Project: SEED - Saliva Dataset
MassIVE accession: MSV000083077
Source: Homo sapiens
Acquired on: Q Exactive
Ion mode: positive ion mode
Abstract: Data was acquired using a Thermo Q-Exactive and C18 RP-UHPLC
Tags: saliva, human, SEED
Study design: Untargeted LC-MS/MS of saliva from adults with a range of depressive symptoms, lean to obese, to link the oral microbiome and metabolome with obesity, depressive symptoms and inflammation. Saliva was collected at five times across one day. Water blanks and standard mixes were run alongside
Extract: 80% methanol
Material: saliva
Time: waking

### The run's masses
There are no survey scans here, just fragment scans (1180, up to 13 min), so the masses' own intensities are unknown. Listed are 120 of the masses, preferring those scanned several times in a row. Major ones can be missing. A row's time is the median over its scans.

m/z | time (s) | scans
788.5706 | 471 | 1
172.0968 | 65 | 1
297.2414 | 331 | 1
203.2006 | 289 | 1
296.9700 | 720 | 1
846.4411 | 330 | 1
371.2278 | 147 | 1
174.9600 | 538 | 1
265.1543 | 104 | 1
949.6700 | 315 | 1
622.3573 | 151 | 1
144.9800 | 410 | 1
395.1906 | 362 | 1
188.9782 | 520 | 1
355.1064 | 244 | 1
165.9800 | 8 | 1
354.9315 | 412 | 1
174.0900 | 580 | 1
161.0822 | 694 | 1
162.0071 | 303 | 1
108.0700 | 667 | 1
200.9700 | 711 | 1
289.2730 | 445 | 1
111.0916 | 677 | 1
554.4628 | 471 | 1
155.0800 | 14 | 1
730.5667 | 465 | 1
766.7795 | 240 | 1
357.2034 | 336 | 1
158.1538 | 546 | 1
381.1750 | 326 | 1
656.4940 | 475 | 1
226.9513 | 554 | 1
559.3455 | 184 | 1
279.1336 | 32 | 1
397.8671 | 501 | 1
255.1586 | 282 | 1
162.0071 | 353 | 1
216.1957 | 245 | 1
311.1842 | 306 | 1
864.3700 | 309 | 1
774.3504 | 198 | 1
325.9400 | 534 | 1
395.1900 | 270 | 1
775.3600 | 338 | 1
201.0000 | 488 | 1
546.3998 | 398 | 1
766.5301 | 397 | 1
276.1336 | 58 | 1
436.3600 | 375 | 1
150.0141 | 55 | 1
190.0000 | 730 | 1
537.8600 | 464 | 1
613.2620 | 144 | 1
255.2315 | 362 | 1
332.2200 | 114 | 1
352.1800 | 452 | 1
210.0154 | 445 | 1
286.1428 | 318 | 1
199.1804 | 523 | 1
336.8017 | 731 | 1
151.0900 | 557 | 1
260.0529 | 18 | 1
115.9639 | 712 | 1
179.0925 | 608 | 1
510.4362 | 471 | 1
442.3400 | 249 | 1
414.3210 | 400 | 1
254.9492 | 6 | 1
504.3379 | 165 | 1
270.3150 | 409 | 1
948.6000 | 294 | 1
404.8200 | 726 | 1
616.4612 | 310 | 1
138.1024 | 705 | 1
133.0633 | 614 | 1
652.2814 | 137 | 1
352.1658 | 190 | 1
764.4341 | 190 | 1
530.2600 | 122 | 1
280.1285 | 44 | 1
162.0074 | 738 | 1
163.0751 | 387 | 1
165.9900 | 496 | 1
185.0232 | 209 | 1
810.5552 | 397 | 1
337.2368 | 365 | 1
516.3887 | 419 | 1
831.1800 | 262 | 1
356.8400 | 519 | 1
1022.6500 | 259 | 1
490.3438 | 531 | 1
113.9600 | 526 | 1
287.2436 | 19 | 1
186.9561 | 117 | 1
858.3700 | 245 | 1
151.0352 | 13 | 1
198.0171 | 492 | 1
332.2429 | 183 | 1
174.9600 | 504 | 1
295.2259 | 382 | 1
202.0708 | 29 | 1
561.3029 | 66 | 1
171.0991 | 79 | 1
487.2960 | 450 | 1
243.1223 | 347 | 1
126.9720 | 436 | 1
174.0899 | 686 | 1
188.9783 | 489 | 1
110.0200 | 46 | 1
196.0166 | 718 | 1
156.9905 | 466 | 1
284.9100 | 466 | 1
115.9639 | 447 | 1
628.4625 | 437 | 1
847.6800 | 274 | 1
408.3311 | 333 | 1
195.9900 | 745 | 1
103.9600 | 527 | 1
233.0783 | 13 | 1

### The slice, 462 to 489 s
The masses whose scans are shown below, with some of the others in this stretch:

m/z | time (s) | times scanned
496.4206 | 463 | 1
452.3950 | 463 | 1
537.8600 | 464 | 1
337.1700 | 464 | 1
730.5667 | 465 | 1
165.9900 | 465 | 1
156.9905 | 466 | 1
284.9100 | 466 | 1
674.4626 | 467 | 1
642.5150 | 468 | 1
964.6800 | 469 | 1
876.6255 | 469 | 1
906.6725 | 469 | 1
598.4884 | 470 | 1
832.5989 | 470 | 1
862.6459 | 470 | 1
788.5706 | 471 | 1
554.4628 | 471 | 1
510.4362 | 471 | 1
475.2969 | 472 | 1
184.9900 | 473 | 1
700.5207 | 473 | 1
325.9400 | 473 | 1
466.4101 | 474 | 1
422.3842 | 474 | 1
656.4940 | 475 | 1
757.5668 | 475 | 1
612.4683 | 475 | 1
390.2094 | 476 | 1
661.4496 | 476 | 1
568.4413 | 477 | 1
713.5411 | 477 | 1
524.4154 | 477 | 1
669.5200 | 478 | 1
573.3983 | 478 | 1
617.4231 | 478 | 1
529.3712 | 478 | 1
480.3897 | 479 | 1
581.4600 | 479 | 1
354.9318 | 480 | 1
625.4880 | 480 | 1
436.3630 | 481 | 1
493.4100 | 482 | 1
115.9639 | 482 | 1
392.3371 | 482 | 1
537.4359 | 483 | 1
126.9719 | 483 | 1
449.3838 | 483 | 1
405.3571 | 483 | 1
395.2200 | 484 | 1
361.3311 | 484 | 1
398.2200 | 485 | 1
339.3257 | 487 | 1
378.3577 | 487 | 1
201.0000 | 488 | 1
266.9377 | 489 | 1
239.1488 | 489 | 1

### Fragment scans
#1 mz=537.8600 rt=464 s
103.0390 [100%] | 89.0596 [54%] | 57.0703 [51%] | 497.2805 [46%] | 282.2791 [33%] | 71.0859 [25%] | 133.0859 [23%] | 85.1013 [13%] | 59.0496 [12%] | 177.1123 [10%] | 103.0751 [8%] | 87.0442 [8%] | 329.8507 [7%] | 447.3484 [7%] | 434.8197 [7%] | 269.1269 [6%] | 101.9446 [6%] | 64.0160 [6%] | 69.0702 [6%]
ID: Ranked ion formulas (unconfirmed): C10H11BrClKNO15+, score 0.62. Top candidate: [M+K]+ of C10H11BrClNO15. Under C10H11BrClKNO15+: fragment formulas: 103.0751 C5H11O2+, 103.0390 C4H7O3+, 89.0596 C4H9O2+, 87.0442 C4H7O2+, 69.0702 C5H9+, 59.0496 C3H7O+, 57.0703 C4H9+.

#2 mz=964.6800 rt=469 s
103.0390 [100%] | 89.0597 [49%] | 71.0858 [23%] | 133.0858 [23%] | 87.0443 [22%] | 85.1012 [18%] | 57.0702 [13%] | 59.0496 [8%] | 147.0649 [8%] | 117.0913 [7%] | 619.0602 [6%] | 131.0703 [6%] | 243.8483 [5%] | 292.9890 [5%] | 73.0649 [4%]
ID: Fragments with one fitting formula: 133.0858 C6H13O3+, 131.0703 C6H11O3+, 117.0913 C6H13O2+, 103.0390 C4H7O3+, 89.0597 C4H9O2+, 87.0443 C4H7O2+, 85.1012 C6H13+, 71.0858 C5H11+, 59.0496 C3H7O+, 57.0702 C4H9+. Often a marker: 133.0858 (polyethylene glycol unit), 89.0597 (polyethylene glycol unit); isomers are possible.

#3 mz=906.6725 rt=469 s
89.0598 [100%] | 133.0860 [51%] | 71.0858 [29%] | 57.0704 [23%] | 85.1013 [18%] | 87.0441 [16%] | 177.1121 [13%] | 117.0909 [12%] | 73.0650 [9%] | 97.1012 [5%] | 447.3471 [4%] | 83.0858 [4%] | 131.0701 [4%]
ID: C45H96NO16+; most likely C45H92O16 as [M+NH4]+. No structure assigned. Class: Organooxygen compounds.
Peaks:
- m/z 57.0704 C4H9+
- m/z 71.0858 C5H11+
- m/z 73.0650 C4H9O+
- m/z 83.0858 C6H11+
- m/z 85.1013 C6H13+
- m/z 87.0441 C4H7O2+
- m/z 89.0598 C4H9O2+
- m/z 97.1012 C7H13+
- m/z 117.0909 C6H13O2+
- m/z 131.0701 C6H11O3+
- m/z 133.0860 C6H13O3+
- m/z 177.1121 C8H17O4+
- m/z 447.3471 C28H47O4+

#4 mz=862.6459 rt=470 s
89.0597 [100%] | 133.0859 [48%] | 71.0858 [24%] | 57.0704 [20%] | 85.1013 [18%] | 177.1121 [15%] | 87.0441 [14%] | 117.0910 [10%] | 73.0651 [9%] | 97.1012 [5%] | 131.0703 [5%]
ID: C43H92NO15+; most likely C43H88O15 as [M+NH4]+. No structure assigned. Class: Organooxygen compounds.
Peaks:
- m/z 57.0704 C4H9+
- m/z 71.0858 C5H11+
- m/z 73.0651 C4H9O+
- m/z 85.1013 C6H13+
- m/z 87.0441 C4H7O2+
- m/z 89.0597 C4H9O2+
- m/z 97.1012 C7H13+
- m/z 117.0910 C6H13O2+
- m/z 131.0703 C6H11O3+
- m/z 133.0859 C6H13O3+
- m/z 177.1121 C8H17O4+

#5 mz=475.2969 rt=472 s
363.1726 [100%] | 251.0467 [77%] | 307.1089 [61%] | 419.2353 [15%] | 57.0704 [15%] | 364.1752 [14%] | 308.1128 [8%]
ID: C28H44O4P+; most likely C28H43O4P as [M+H]+. No structure assigned. Class: Organic phosphoric acids and derivatives.
Peaks:
- m/z 57.0704 C4H9+
- m/z 251.0467 C12H12O4P+
- m/z 307.1089 C16H20O4P+
- m/z 363.1726 C20H28O4P+
- m/z 419.2353 C24H36O4P+ loss of C4H8

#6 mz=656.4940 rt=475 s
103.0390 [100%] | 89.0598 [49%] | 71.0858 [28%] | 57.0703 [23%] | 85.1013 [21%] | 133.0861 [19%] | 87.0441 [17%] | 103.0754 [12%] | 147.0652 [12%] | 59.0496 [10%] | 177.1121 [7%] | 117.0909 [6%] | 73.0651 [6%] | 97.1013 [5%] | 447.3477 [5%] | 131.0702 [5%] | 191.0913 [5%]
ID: [M+NH4]+ of C33H66O11; a weak lead is CCCCCCCCCCCCCCCOCCOCCOCCOCCOCCOCCOCCOCCOCC(=O)O or something close to it.
Peaks:
- m/z 57.0703 C4H9+
- m/z 59.0496 C3H7O+
- m/z 71.0858 C5H11+
- m/z 73.0651 C4H9O+
- m/z 85.1013 C6H13+
- m/z 87.0441 C4H7O2+
- m/z 89.0598 C4H9O2+
- m/z 97.1013 C7H13+
- m/z 103.0390 C4H7O3+
- m/z 103.0754 C5H11O2+
- m/z 117.0909 C6H13O2+
- m/z 131.0702 C6H11O3+
- m/z 133.0861 C6H13O3+
- m/z 147.0652 C6H11O4+
- m/z 177.1121 C8H17O4+
- m/z 191.0913 C8H15O5+

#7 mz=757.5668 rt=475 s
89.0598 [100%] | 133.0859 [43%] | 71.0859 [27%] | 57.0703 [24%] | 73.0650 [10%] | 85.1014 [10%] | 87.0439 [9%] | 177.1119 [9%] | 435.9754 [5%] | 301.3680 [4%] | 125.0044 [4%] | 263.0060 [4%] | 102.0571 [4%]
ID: C39H81O13+; most likely C39H80O13 as [M+H]+. No structure assigned. Class: Organooxygen compounds.
Peaks:
- m/z 57.0703 C4H9+
- m/z 71.0859 C5H11+
- m/z 73.0650 C4H9O+
- m/z 85.1014 C6H13+
- m/z 87.0439 C4H7O2+
- m/z 89.0598 C4H9O2+
- m/z 133.0859 C6H13O3+
- m/z 177.1119 C8H17O4+
Structure candidates for C39H80O13 [M+H]+, most likely first:
- CCCCCCCCCCCCCCCOCCOCCOCCOCCOCCOCCOCCOCCOCCOCCOCCOCCO 0.44
- other 0.56

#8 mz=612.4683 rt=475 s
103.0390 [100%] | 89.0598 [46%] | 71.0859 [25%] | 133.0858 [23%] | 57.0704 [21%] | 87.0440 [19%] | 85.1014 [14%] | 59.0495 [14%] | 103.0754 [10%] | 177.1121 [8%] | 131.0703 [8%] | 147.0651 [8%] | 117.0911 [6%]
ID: [M+NH4]+ of C31H62O10; a weak lead is CCCCCCCCCCCCCCCOCCOCCOCCOCCOCCOCCOCCOCC(=O)O or something close to it.
Peaks:
- m/z 57.0704 C4H9+
- m/z 59.0495 C3H7O+
- m/z 71.0859 C5H11+
- m/z 85.1014 C6H13+
- m/z 87.0440 C4H7O2+
- m/z 89.0598 C4H9O2+
- m/z 103.0390 C4H7O3+
- m/z 103.0754 C5H11O2+
- m/z 117.0911 C6H13O2+
- m/z 131.0703 C6H11O3+
- m/z 133.0858 C6H13O3+
- m/z 147.0651 C6H11O4+
- m/z 177.1121 C8H17O4+

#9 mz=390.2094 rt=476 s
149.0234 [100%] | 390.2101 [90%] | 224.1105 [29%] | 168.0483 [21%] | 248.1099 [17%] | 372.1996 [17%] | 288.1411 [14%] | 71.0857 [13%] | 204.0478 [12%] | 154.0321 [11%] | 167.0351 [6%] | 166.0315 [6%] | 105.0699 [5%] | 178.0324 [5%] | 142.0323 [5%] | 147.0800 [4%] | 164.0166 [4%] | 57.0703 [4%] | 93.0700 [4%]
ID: Tentative composition C22H32NO3S+.
Peaks:
- m/z 57.0703 C4H9+
- m/z 71.0857 C5H11+
- m/z 93.0700 C7H9+
- m/z 105.0699 C8H9+
- m/z 142.0323 C6H8NOS+
- m/z 147.0800 C10H11O+
- m/z 149.0234 C8H5O3+
- m/z 154.0321 C7H8NOS+
- m/z 164.0166 C8H6NOS+
- m/z 166.0315 C8H8NOS+
- m/z 168.0483 C8H10NOS+
- m/z 178.0324 C9H8NOS+
- m/z 204.0478 C11H10NOS+
- m/z 224.1105 C12H18NOS+
- m/z 248.1099 C14H18NOS+
- m/z 288.1411 C17H22NOS+
- m/z 372.1996 C22H30NO2S+ loss of H2O
- m/z 390.2101 C22H32NO3S+ precursor

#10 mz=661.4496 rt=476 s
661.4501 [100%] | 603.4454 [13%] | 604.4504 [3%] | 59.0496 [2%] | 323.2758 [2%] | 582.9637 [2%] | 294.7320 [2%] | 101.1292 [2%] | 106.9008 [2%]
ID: Appears at about the same time as scan 6, and together they fit one molecule, C33H66O11, as [M+NH4]+ there and [M+Na]+ here. [M+Na]+ of C33H66O11; a weak lead is CCCCCCCCCCCCCCCOCCOCCOCCOCCOCCOCCOCCOCCOCC(=O)O or something close to it. Class: Carboxylic acids and derivatives. Another ion of the same compound would help confirm this.
Peaks:
- m/z 59.0496 C3H7O+
- m/z 661.4501 C33H66NaO11+ precursor

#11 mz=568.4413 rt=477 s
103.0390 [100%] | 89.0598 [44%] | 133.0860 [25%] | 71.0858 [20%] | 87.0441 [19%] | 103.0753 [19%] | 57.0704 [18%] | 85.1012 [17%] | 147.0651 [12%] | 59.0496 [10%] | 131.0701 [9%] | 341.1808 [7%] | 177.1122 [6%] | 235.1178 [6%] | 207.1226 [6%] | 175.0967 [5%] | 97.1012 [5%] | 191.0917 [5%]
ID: [M+NH4]+ of C29H58O9; a weak lead is CCCCCCCCCCCCCCCOCCOCCOCCOCCOCCOCCOCC(=O)O or something close to it. Class: Carboxylic acids and derivatives.
Peaks:
- m/z 57.0704 C4H9+
- m/z 59.0496 C3H7O+
- m/z 71.0858 C5H11+
- m/z 85.1012 C6H13+
- m/z 87.0441 C4H7O2+
- m/z 89.0598 C4H9O2+
- m/z 97.1012 C7H13+
- m/z 103.0390 C4H7O3+
- m/z 103.0753 C5H11O2+
- m/z 131.0701 C6H11O3+
- m/z 133.0860 C6H13O3+
- m/z 147.0651 C6H11O4+
- m/z 175.0967 C8H15O4+
- m/z 177.1122 C8H17O4+
- m/z 191.0917 C8H15O5+
- m/z 207.1226 C9H19O5+
- m/z 235.1178 C10H19O6+
- m/z 341.1808 C14H29O9+

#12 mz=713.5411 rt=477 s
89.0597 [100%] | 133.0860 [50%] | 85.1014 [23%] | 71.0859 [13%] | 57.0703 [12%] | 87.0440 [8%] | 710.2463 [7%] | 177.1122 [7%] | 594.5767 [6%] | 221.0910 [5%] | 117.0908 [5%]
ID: C37H77O12+; most likely C37H76O12 as [M+H]+. No structure assigned. Class: Organooxygen compounds.
Peaks:
- m/z 57.0703 C4H9+
- m/z 71.0859 C5H11+
- m/z 85.1014 C6H13+
- m/z 87.0440 C4H7O2+
- m/z 89.0597 C4H9O2+
- m/z 117.0908 C6H13O2+
- m/z 133.0860 C6H13O3+
- m/z 177.1122 C8H17O4+
Structure candidates for C37H76O12 [M+H]+, most likely first:
- CCCCCCCCCCCCCCCOCCOCCOCCOCCOCCOCCOCCOCCOCCOCCOCCO 0.44
- other 0.56

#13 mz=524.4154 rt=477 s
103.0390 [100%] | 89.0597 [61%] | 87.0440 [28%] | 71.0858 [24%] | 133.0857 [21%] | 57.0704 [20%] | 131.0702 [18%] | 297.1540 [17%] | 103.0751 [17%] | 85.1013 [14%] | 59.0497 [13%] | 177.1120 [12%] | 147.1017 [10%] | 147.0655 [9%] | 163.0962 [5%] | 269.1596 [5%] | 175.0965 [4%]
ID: C27H58NO8+; most likely C27H54O8 as [M+NH4]+. No structure assigned. Class: Carboxylic acids and derivatives.
Peaks:
- m/z 57.0704 C4H9+
- m/z 59.0497 C3H7O+
- m/z 71.0858 C5H11+
- m/z 85.1013 C6H13+
- m/z 87.0440 C4H7O2+
- m/z 103.0390 C4H7O3+
- m/z 103.0751 C5H11O2+
- m/z 131.0702 C6H11O3+
- m/z 147.0655 C6H11O4+
- m/z 147.1017 C7H15O3+
- m/z 163.0962 C7H15O4+
- m/z 175.0965 C8H15O4+
- m/z 269.1596 C11H25O7+
- m/z 297.1540 C12H25O8+

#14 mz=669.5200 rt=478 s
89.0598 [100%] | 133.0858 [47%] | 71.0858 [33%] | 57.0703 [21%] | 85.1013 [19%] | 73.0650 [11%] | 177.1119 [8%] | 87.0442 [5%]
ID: Fragments with one fitting formula: 89.0598 C4H9O2+, 85.1013 C6H13+, 73.0650 C4H9O+, 71.0858 C5H11+, 57.0703 C4H9+. Often a marker: 89.0598 (polyethylene glycol unit); isomers are possible.

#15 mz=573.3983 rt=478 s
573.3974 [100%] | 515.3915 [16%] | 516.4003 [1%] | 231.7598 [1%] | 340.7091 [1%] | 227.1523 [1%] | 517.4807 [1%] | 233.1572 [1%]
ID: Comes out with scan 11, and together they fit one molecule, C29H58O9, as [M+NH4]+ there and [M+Na]+ here. The ion is then C29H58NaO9+.

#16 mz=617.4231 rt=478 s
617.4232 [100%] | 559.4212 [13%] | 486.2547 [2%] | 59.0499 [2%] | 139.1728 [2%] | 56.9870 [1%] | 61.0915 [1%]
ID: Elutes with scan 8, and together they fit one molecule, C31H62O10, as [M+NH4]+ there and [M+Na]+ here. [M+Na]+ of C31H62O10; a weak lead is CCCCCCCCCCCCCCCOCCOCCOCCOCCOCCOCCOCCOCC(=O)O or something close to it. Class: Carboxylic acids and derivatives. Another ion of the same compound would help confirm this.
Peaks:
- m/z 59.0499 C3H7O+
- m/z 559.4212 C31H59O8+
- m/z 617.4232 C31H62NaO10+ precursor

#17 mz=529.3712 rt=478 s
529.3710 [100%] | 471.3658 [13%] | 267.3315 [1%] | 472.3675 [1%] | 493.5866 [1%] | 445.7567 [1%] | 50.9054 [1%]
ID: Appears at about the same time as scan 13, and the two masses fit one molecule, C27H54O8, as [M+NH4]+ there and [M+Na]+ here. That would make the ion C27H54NaO8+.
Structure candidates for C27H54O8 [M+Na]+, most likely first:
- CCCCCCC(C)CC(C)CCCCOCCOCCOCCOCCOCCOCC(=O)O 0.16
- CCCCCCCCCCCCCCCOCCOCCOCCOCCOCCOCC(=O)O 0.03
- other 0.81

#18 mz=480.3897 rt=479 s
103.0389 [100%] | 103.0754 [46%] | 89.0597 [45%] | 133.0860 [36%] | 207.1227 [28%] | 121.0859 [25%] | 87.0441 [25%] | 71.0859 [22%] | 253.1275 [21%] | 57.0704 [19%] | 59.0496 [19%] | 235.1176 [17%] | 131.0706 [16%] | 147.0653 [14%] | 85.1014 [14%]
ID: C25H54NO7+; most likely C25H50O7 as [M+NH4]+. No structure assigned.
Peaks:
- m/z 57.0704 C4H9+
- m/z 59.0496 C3H7O+
- m/z 71.0859 C5H11+
- m/z 85.1014 C6H13+
- m/z 87.0441 C4H7O2+
- m/z 103.0389 C4H7O3+
- m/z 103.0754 C5H11O2+
- m/z 121.0859 C5H13O3+
- m/z 131.0706 C6H11O3+
- m/z 147.0653 C6H11O4+
- m/z 207.1227 C9H19O5+
- m/z 235.1176 C10H19O6+
- m/z 253.1275 C10H21O7+
Structure candidates for C25H50O7 [M+NH4]+, most likely first:
- CCCCCCCCCCCCCCCOC(=O)COCCOCCOCCOCCO (in silico) 0.08
- CCCCCCCCCCCCCCCOCCOCCOCCOCCOCC(=O)O 0.07
- other 0.85

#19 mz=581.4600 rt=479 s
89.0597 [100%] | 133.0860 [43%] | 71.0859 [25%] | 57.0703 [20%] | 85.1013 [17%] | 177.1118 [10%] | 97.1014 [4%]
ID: C31H65O9+; most likely C31H64O9 as [M+H]+. No structure assigned.
Peaks:
- m/z 57.0703 C4H9+
- m/z 71.0859 C5H11+
- m/z 85.1013 C6H13+
- m/z 97.1014 C7H13+
Structure candidates for C31H64O9 [M+H]+, most likely first:
- CCCCCCCCCCCCCCCOCCOCCOCCOCCOCCOCCOCCOCCO 0.46
- other 0.54

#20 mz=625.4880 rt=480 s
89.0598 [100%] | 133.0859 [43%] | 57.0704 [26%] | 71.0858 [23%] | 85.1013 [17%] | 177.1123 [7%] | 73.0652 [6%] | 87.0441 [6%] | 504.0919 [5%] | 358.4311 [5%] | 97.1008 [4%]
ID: C33H69O10+; most likely C33H68O10 as [M+H]+. No structure assigned. Class: Organooxygen compounds.
Peaks:
- m/z 57.0704 C4H9+
- m/z 71.0858 C5H11+
- m/z 73.0652 C4H9O+
- m/z 85.1013 C6H13+
- m/z 87.0441 C4H7O2+
- m/z 89.0598 C4H9O2+
- m/z 97.1008 C7H13+
- m/z 133.0859 C6H13O3+
- m/z 177.1123 C8H17O4+

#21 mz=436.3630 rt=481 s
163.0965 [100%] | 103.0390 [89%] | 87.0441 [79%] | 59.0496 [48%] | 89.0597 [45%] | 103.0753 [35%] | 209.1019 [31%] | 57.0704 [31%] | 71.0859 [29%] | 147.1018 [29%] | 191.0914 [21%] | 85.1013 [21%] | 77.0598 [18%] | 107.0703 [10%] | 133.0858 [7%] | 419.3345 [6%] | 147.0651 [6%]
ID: C23H50NO6+; most likely C23H46O6 as [M+NH4]+. No structure assigned.
Peaks:
- m/z 57.0704 C4H9+
- m/z 59.0496 C3H7O+
- m/z 71.0859 C5H11+
- m/z 77.0598 C3H9O2+
- m/z 85.1013 C6H13+
- m/z 87.0441 C4H7O2+
- m/z 103.0390 C4H7O3+
- m/z 103.0753 C5H11O2+
- m/z 107.0703 C4H11O3+
- m/z 147.0651 C6H11O4+
- m/z 147.1018 C7H15O3+
- m/z 163.0965 C7H15O4+
- m/z 191.0914 C8H15O5+
- m/z 209.1019 C8H17O6+
- m/z 419.3345 C23H47O6+ loss of NH3
Structure candidates for C23H46O6 [M+NH4]+, most likely first:
- 2-[2-[2-(2-pentadecoxyethoxy)ethoxy]ethoxy]acetic acid, CCCCCCCCCCCCCCCOCCOCCOCCOCC(=O)O 0.44
- other 0.56

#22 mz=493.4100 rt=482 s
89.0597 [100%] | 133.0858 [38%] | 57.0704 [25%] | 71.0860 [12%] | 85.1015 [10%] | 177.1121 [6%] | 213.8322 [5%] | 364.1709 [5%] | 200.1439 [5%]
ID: [M+H]+ of C27H56O7; a weak lead is CCCCCCCCCCCCCCCOCCOCCOCCOCCOCCOCCO or something close to it. Class: Organooxygen compounds.
Peaks:
- m/z 57.0704 C4H9+
- m/z 71.0860 C5H11+
- m/z 85.1015 C6H13+

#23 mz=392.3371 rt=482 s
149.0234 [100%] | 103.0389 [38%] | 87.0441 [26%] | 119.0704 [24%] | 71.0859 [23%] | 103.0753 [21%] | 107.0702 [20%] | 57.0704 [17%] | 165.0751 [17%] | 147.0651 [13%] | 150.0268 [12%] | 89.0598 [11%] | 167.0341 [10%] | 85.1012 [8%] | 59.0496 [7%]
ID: Tentative composition C21H46NO5+. The call may need more than this one scan.
Peaks:
- m/z 57.0704 C4H9+
- m/z 59.0496 C3H7O+
- m/z 71.0859 C5H11+
- m/z 85.1012 C6H13+
- m/z 87.0441 C4H7O2+
- m/z 103.0389 C4H7O3+
- m/z 103.0753 C5H11O2+
- m/z 107.0702 C4H11O3+
- m/z 119.0704 C5H11O3+
- m/z 147.0651 C6H11O4+
- m/z 165.0751 C6H13O5+

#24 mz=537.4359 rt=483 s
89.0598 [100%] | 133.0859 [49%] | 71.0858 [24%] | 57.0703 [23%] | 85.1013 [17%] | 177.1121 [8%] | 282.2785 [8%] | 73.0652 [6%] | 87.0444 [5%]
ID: The ion is C29H61O8+.
Peaks:
- m/z 57.0703 C4H9+
- m/z 71.0858 C5H11+
- m/z 73.0652 C4H9O+
- m/z 85.1013 C6H13+
- m/z 87.0444 C4H7O2+

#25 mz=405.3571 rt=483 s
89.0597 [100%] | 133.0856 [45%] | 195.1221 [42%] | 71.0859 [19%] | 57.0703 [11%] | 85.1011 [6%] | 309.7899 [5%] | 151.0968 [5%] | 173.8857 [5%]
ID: C23H49O5+; most likely C23H48O5 as [M+H]+. No structure assigned. Class: Organooxygen compounds.
Peaks:
- m/z 57.0703 C4H9+
- m/z 71.0859 C5H11+
- m/z 85.1011 C6H13+
- m/z 151.0968 C6H15O4+
- m/z 195.1221 C8H19O5+

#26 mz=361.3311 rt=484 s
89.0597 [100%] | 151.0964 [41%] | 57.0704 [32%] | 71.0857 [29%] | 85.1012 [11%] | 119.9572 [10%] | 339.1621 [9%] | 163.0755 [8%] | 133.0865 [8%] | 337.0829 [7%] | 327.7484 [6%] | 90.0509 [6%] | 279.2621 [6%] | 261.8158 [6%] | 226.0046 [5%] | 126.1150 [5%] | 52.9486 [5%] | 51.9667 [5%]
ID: [M+H]+ of C21H44O4; a weak lead is 2-[2-(2-pentadecoxyethoxy)ethoxy]ethanol, CCCCCCCCCCCCCCCOCCOCCOCCO or something close to it.
Peaks:
- m/z 57.0704 C4H9+
- m/z 71.0857 C5H11+
- m/z 85.1012 C6H13+
- m/z 151.0964 C6H15O4+

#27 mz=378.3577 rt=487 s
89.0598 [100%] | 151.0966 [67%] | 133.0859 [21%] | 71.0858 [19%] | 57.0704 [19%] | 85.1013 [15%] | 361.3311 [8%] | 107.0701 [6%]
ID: Comes out with scan 26, and together they fit one molecule, C21H44O4, as [M+H]+ there and [M+NH4]+ here. [M+NH4]+ of C21H44O4; a weak lead is 2-[2-(2-pentadecoxyethoxy)ethoxy]ethanol, CCCCCCCCCCCCCCCOCCOCCOCCO or something close to it.
Peaks:
- m/z 57.0704 C4H9+
- m/z 71.0858 C5H11+
- m/z 85.1013 C6H13+
- m/z 107.0701 C4H11O3+
- m/z 151.0966 C6H15O4+
- m/z 361.3311 C21H45O4+ loss of NH3

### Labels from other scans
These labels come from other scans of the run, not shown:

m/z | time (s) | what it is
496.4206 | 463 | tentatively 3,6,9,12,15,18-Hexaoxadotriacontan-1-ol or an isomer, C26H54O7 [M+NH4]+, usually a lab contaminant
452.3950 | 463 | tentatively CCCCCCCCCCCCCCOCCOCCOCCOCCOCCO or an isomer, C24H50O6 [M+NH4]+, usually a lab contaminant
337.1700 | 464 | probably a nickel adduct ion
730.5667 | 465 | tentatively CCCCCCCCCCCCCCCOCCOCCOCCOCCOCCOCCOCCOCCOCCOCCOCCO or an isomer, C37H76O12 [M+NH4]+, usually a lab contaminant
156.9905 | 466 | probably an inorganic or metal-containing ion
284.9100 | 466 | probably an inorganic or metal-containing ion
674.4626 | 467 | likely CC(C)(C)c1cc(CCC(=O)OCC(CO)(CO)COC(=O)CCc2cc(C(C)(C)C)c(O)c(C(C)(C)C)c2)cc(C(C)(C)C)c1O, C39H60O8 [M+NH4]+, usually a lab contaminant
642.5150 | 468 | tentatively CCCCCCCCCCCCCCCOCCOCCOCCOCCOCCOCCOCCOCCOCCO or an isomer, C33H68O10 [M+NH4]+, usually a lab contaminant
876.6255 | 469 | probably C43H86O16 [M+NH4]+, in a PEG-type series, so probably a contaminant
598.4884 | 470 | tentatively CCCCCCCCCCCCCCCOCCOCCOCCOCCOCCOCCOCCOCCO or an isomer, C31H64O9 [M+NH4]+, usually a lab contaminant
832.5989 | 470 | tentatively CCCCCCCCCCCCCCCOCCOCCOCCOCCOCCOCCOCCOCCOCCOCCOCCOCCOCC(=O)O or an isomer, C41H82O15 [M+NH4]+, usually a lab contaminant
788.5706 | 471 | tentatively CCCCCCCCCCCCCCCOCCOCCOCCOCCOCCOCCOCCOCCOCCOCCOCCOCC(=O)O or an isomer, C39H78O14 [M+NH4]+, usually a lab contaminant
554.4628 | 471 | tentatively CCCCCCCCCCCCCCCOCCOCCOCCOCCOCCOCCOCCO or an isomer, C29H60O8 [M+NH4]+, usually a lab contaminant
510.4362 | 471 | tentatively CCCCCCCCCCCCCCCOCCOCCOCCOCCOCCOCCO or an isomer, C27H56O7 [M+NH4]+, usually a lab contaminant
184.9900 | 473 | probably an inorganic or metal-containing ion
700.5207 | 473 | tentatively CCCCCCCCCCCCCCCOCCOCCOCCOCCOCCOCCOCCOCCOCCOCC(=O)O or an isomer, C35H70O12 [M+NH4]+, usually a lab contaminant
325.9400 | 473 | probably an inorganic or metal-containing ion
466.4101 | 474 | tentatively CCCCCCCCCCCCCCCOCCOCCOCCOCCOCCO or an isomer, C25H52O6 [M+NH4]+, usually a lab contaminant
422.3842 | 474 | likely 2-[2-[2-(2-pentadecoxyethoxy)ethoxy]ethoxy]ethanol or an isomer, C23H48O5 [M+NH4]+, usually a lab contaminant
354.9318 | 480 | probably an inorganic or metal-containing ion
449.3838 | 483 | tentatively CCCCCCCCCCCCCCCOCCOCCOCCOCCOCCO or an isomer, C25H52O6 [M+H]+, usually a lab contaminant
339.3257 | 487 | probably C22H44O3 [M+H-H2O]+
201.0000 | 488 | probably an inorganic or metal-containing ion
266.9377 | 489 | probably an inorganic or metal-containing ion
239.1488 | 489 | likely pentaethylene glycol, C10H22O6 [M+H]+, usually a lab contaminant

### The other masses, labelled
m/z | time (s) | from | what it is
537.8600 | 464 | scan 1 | no label
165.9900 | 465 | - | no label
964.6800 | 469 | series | likely an ethoxylated polymer, one of a series with steps of C2H4O
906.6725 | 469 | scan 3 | probably C45H92O16 [M+NH4]+, in a PEG-type series, so probably a contaminant
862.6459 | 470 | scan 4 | probably C43H88O15 [M+NH4]+, in a PEG-type series, so probably a contaminant
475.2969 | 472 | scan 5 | probably C28H43O4P [M+H]+
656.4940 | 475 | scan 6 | tentatively CCCCCCCCCCCCCCCOCCOCCOCCOCCOCCOCCOCCOCCOCC(=O)O or an isomer, C33H66O11 [M+NH4]+, usually a lab contaminant
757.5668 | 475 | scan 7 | probably C39H80O13 [M+H]+
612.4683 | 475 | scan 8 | tentatively CCCCCCCCCCCCCCCOCCOCCOCCOCCOCCOCCOCCOCC(=O)O or an isomer, C31H62O10 [M+NH4]+, usually a lab contaminant
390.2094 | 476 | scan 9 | tentatively C22H32NO3S+
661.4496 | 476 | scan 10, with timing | probably [M+Na]+ of the molecule that gives 656.4940 (C33H66O11), usually a lab contaminant
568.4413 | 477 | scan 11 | tentatively CCCCCCCCCCCCCCCOCCOCCOCCOCCOCCOCCOCC(=O)O or an isomer, C29H58O9 [M+NH4]+, usually a lab contaminant
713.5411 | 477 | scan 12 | probably C37H76O12 [M+H]+
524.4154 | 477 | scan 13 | probably C27H54O8 [M+NH4]+, in a PEG-type series, so probably a contaminant
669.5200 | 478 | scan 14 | no label
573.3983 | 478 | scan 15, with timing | probably [M+Na]+ of the molecule that gives 568.4413 (tentatively CCCCCCCCCCCCCCCOCCOCCOCCOCCOCCOCCOCC(=O)O or an isomer), usually a lab contaminant
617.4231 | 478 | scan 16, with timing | probably [M+Na]+ of the molecule that gives 612.4683 (tentatively CCCCCCCCCCCCCCCOCCOCCOCCOCCOCCOCCOCCOCC(=O)O or an isomer), usually a lab contaminant
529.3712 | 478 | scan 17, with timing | probably [M+Na]+ of the molecule that gives 524.4154 (C27H54O8), in a PEG-type series, so probably a contaminant
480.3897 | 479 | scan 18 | probably C25H50O7 [M+NH4]+, in a PEG-type series, so probably a contaminant
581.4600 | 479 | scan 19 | probably C31H64O9 [M+H]+, in a PEG-type series, so probably a contaminant
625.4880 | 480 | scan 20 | probably C33H68O10 [M+H]+, in a PEG-type series, so probably a contaminant
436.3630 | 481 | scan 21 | probably C23H46O6 [M+NH4]+, in a PEG-type series, so probably a contaminant
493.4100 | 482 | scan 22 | tentatively CCCCCCCCCCCCCCCOCCOCCOCCOCCOCCOCCO or an isomer, C27H56O7 [M+H]+, usually a lab contaminant
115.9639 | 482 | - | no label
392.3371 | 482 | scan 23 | tentatively C21H46NO5+, in a PEG-type series, so probably a contaminant
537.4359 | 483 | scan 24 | C29H61O8+, in a PEG-type series, so probably a contaminant
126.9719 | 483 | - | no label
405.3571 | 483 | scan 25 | probably C23H48O5 [M+H]+, in a PEG-type series, so probably a contaminant
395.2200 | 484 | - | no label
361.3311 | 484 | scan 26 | tentatively 2-[2-(2-pentadecoxyethoxy)ethoxy]ethanol or an isomer, C21H44O4 [M+H]+, usually a lab contaminant
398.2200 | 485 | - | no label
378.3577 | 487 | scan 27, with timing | probably [M+NH4]+ of the molecule that gives 361.3311 (tentatively 2-[2-(2-pentadecoxyethoxy)ethoxy]ethanol or an isomer), usually a lab contaminant

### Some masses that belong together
- At 475 s, 2 masses probably come from one molecule, tentatively CCCCCCCCCCCCCCCOCCOCCOCCOCCOCCOCCOCCOCCOCC(=O)O or an isomer (C33H66O11), usually a lab contaminant: 656.4940 [M+NH4]+ and 661.4496 [M+Na]+.
- At 475 s, 2 masses probably come from one molecule, tentatively CCCCCCCCCCCCCCCOCCOCCOCCOCCOCCOCCOCCOCC(=O)O or an isomer (C31H62O10), usually a lab contaminant: 612.4683 [M+NH4]+ and 617.4231 [M+Na]+.
- At 477 s, 2 masses probably come from one molecule, tentatively CCCCCCCCCCCCCCCOCCOCCOCCOCCOCCOCCOCC(=O)O or an isomer (C29H58O9), usually a lab contaminant: 568.4413 [M+NH4]+ and 573.3983 [M+Na]+.
- At 477 s, 2 masses probably come from one molecule, C27H54O8, in a PEG-type series, so probably a contaminant: 524.4154 [M+NH4]+ and 529.3712 [M+Na]+.
- At 484 s, 2 masses probably come from one molecule, tentatively 2-[2-(2-pentadecoxyethoxy)ethoxy]ethanol or an isomer (C21H44O4), usually a lab contaminant: 361.3311 [M+H]+ and 378.3577 [M+NH4]+.